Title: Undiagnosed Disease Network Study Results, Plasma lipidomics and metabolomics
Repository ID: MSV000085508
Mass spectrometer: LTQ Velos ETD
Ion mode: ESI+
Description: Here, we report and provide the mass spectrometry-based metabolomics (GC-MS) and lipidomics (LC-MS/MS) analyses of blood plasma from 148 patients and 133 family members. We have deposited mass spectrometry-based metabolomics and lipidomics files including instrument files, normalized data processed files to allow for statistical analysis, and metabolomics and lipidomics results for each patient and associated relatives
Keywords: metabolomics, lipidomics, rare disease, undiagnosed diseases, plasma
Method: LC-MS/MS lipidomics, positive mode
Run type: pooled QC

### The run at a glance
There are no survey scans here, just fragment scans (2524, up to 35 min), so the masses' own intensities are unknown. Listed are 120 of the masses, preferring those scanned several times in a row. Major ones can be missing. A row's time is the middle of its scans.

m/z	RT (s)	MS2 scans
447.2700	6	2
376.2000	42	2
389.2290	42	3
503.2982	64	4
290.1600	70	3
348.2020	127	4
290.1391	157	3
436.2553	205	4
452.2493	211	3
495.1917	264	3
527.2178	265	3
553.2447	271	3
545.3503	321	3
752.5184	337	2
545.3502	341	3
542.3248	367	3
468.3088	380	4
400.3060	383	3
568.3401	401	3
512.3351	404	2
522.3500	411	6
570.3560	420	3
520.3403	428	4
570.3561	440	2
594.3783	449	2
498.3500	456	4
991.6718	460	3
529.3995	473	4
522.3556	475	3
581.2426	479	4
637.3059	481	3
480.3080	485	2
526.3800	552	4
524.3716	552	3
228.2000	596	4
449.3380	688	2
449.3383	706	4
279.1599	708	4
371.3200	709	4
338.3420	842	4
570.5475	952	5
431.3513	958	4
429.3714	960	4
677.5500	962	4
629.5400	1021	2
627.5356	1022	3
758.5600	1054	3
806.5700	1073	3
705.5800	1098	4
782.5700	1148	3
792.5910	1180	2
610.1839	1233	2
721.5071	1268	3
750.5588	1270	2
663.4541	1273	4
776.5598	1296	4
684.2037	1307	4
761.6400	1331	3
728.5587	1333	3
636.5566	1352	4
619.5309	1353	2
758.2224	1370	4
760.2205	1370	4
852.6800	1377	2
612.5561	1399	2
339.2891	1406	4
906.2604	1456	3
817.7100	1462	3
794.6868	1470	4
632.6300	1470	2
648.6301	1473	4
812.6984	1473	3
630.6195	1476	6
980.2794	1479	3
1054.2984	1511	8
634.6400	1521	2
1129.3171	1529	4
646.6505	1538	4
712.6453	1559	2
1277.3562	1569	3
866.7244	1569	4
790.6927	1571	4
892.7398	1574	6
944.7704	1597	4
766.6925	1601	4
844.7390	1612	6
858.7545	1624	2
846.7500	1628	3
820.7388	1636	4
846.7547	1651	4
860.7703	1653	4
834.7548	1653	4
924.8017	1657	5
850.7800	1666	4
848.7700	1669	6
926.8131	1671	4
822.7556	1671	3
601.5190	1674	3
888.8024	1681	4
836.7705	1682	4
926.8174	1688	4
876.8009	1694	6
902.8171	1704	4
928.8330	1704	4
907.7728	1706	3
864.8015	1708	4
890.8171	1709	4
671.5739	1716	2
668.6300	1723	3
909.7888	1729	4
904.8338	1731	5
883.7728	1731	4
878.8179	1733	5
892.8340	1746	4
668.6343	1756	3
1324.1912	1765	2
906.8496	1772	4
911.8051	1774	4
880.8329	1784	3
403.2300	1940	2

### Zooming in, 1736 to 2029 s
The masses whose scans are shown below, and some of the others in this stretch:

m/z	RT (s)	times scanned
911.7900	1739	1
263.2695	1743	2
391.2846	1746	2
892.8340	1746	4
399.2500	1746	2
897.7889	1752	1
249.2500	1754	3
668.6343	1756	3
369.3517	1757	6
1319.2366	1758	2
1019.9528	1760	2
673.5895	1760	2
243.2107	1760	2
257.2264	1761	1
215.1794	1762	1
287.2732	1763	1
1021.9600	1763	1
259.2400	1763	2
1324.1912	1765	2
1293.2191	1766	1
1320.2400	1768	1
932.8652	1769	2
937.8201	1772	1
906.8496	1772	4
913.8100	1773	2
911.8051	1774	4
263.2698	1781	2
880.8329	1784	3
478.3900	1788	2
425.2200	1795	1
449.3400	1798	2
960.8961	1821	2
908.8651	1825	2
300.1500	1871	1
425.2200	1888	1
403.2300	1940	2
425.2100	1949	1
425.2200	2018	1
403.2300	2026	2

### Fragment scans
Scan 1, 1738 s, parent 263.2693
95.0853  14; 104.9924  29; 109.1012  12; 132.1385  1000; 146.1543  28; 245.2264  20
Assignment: Best ion formula, uncertain: C14H35N2O2+. Confidence 0.74.
Assigned peaks: 132.1385 C7H18NO+

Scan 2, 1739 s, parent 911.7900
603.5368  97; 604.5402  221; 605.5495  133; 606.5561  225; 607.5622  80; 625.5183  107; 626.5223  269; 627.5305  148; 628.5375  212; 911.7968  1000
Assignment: Best ion formula, uncertain: C57H106NaO6+.

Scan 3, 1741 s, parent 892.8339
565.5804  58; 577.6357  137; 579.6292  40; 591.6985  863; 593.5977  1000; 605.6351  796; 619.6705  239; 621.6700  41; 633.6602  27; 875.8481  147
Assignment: Best ion formula, uncertain: C56H110NO6+. A better scan would help confirm this.

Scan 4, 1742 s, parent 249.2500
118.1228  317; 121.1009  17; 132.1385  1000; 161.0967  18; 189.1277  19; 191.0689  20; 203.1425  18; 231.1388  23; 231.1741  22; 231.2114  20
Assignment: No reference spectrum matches. Formula: undetermined.

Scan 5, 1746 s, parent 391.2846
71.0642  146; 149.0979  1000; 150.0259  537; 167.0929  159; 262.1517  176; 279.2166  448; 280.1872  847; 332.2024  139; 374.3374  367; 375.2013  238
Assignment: Best ion formula, uncertain: C24H39O4+. A better scan would help confirm this. Much of the strong signal is not assigned to this ion.

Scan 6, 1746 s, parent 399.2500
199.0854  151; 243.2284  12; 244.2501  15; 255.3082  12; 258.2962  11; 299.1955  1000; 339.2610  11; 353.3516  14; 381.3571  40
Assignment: The ion is C18H40O7P+. A better scan would help confirm this.

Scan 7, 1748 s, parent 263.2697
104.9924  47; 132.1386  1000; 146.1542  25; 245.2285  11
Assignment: Best ion formula, uncertain: C14H35N2O2+. Confidence 0.74.
Assigned peaks: 132.1386 C7H18NO+

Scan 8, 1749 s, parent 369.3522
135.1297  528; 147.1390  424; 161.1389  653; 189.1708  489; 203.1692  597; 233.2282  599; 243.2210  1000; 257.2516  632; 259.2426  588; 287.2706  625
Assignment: Best ion formula, uncertain: C27H45+. A better scan would help confirm this. Much of the strong signal is not assigned to this ion.

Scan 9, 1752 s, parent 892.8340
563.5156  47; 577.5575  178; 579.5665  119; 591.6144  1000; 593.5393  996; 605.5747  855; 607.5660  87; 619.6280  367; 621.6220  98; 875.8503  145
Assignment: The ion is C56H110NO6+. Confidence 0.98. Class: Glycerolipids. A better scan would help confirm this.
Assigned peaks: 577.5575 C38H73O3+; 607.5660 C39H75O4+; 621.6220 C41H81O3+

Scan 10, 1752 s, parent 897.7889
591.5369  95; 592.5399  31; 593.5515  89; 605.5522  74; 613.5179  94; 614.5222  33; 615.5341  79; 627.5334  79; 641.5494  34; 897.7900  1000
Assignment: Ion C56H106NaO6+, likely [M+Na]+ of C56H106O6; structure open. Confidence 0.82.
Assigned peaks: 591.5369 C38H71O4+; 613.5179 C38H70NaO4+; 627.5334 C39H72NaO4+; 641.5494 C40H74NaO4+; 897.7900 precursor

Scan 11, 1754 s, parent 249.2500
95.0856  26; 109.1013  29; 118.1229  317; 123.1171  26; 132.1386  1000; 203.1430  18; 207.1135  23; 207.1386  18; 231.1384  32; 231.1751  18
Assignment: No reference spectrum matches. Formula: undetermined.

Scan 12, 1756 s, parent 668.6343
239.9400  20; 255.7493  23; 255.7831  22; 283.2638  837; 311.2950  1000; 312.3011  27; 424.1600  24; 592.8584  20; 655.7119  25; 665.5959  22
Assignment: Best ion formula, uncertain: C45H82NO2+. Confidence 0.59.
Assigned peaks: 283.2638 C18H35O2+; 311.2950 C20H39O2+
Ranked candidates for C45H78O2 [M+NH4]+: CCCCCC=CCC=CCCCCCCCC(=O)OC1CCC2(C)C(CCC3C2CCC2(C)C(C(C)CCCC(C)C)CCC32)C1 28%; CCCCCCC=CCCCCCCCC(=O)OC1CCC2(C)C(=CCC3C2CCC2(C)C(C(C)CCC(CC)C(C)C)CCC32)C1 11%; CCCCCCCCCCCCCCCCC(=O)OC1CCC2(C)C(=CCC3C2CCC2(C)C(C(C)C=CC(C)C(C)C)CCC32)C1 6%; none of these 55%

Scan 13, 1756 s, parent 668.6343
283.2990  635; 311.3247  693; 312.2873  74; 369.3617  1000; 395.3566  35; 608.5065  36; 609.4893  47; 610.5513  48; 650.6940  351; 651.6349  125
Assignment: Best ion formula, uncertain: C45H82NO2+. Confidence 0.66.
Assigned peaks: 283.2990 C19H39O+; 651.6349 C45H81NO+•

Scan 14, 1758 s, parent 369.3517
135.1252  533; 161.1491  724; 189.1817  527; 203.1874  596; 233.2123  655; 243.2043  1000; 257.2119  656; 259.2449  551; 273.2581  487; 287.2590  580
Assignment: Best ion formula, uncertain: C27H45+. A better scan would help confirm this. Much of the strong signal is not assigned to this ion.

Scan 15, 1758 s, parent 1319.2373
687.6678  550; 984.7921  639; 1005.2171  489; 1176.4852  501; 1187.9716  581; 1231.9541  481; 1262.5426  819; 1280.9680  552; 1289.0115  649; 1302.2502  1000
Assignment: Best ion formula, uncertain: C90H160NO4+. This ion alone may not settle the call. Much of the strong signal is not assigned to this ion.

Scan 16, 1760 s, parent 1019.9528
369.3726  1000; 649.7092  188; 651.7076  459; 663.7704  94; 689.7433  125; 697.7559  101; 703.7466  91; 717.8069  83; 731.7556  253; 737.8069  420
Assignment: Best ion formula, uncertain: C72H123O2+. A better scan would help confirm this.

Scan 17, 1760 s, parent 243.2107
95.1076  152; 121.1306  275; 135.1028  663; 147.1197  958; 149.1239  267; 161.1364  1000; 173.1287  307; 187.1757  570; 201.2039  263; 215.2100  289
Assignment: The ion is C18H27+. A better scan would help confirm this. Much of the strong signal is not assigned to this ion.

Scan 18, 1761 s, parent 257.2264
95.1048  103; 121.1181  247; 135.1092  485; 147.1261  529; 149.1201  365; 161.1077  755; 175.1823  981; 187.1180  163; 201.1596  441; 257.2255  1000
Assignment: The ion is C19H29+. A better scan would help confirm this. Much of the strong signal is not assigned to this ion.

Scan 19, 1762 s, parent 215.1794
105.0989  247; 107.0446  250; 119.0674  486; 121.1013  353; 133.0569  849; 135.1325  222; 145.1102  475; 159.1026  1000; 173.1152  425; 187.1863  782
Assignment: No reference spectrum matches. Formula: undetermined. Small ions: 121.1013 C9H13+.

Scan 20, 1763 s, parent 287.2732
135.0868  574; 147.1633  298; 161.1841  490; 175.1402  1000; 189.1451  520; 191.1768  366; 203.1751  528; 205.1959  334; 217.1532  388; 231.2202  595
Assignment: The ion is C21H35+. A better scan would help confirm this. Much of the strong signal is not assigned to this ion.

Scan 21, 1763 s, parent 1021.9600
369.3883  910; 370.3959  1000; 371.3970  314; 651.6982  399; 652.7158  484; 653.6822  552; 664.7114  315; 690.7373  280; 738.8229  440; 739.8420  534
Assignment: Best ion formula, uncertain: C72H123O2+. The selected precursor is its M+2 isotope peak.

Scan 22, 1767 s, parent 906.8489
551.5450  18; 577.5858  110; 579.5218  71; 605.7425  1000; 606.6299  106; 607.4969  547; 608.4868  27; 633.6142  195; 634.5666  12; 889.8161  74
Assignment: Best ion formula, uncertain: C57H112NO6+.

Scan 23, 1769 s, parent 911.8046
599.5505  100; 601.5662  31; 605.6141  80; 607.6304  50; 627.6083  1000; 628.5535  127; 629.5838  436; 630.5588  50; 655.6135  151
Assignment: Ion C57H108NaO6+, likely [M+Na]+ of C57H108O6; structure open. Confidence 0.81. Class: Glycerolipids. A better scan would help confirm this.
Assigned peaks: 629.5838 C40H78NaO3+

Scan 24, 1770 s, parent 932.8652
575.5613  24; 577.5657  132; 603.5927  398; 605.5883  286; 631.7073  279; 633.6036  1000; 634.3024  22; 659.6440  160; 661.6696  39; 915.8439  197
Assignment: Best ion formula, uncertain: C59H114NO6+. A better scan would help confirm this. Confidence 0.79.
Assigned peaks: 605.5883 C40H77O3+; 915.8439 C59H111O6+ (loss of NH3)

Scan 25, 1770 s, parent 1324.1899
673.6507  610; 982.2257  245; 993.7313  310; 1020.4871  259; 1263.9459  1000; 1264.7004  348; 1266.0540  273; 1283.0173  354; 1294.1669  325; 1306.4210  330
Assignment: Best ion formula, uncertain: C90H156NaO4+. This ion alone may not settle the call.

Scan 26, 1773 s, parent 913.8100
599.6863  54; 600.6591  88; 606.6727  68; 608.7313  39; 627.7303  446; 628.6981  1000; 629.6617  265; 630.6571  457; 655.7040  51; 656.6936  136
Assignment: Best ion formula, uncertain: C57H108NaO6+. The selected precursor is its M+2 isotope peak.

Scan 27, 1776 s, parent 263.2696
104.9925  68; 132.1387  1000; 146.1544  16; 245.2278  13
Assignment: Best ion formula, uncertain: C14H35N2O2+. Confidence 0.74.
Assigned peaks: 132.1387 C7H18NO+

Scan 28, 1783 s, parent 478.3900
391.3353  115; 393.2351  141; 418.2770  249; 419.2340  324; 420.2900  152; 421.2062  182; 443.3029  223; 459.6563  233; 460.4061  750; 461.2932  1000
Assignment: Best ion formula, uncertain: C29H52NO4+. A better scan would help confirm this.

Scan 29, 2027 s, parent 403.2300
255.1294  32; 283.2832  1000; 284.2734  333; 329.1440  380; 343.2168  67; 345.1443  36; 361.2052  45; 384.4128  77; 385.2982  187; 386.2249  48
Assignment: Best ion formula, uncertain: C20H35O8+. A better scan would help confirm this.

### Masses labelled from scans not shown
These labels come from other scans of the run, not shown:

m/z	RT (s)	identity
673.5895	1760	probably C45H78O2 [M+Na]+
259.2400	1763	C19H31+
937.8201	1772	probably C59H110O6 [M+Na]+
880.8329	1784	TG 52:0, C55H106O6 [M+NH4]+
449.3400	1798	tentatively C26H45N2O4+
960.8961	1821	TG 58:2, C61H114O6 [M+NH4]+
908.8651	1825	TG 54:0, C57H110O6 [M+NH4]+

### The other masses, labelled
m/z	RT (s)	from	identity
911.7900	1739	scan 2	perhaps an isotope peak of C57H106NaO6+
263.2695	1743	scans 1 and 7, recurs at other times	tentatively C14H35N2O2+ (perhaps background, or a peak's tail)
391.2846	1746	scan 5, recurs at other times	tentatively C24H39O4+ (the spectrum may be mixed) (perhaps background, or a peak's tail)
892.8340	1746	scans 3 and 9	tentatively C56H110NO6+
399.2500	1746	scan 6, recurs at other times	probably C18H40O7P+ (perhaps background, or a peak's tail)
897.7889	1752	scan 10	probably C56H106O6 [M+Na]+
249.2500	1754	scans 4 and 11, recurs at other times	unlabelled (perhaps background, or a peak's tail)
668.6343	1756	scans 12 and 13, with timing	probably [M+NH4]+ of the molecule that gives 673.5895 (C45H78O2)
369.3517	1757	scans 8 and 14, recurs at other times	tentatively C27H45+ (the spectrum may be mixed) (perhaps background, or a peak's tail)
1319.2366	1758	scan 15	tentatively C90H160NO4+ (the spectrum may be mixed)
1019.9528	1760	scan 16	tentatively C72H123O2+
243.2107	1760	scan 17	probably C18H27+ (the spectrum may be mixed)
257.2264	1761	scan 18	probably C19H29+ (the spectrum may be mixed)
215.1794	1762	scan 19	unlabelled
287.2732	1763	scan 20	probably C21H35+ (the spectrum may be mixed)
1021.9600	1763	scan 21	perhaps an isotope peak of C72H123O2+
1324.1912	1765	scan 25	tentatively C90H156NaO4+
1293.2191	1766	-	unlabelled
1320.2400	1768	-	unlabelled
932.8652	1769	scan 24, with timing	probably [M+NH4]+ of the molecule that gives 937.8201 (C59H110O6)
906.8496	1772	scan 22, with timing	probably [M+NH4]+ of the molecule that gives 911.8051 (C57H108O6)
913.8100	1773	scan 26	perhaps an isotope peak of C57H108NaO6+
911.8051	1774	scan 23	probably C57H108O6 [M+Na]+
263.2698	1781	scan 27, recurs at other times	tentatively C14H35N2O2+ (perhaps background, or a peak's tail)
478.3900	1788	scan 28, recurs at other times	tentatively C29H52NO4+ (perhaps background, or a peak's tail)
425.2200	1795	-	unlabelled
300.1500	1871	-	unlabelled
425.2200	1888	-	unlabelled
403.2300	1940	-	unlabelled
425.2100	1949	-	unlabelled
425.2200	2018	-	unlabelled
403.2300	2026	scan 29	tentatively C20H35O8+

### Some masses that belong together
- At 1760 s, 2 masses probably come from one molecule, C45H78O2: 673.5895 [M+Na]+ and 668.6343 [M+NH4]+.
- At 1772 s, 2 masses probably come from one molecule, C59H110O6: 937.8201 [M+Na]+ and 932.8652 [M+NH4]+.
- At 1774 s, 2 masses probably come from one molecule, C57H108O6: 911.8051 [M+Na]+ and 906.8496 [M+NH4]+.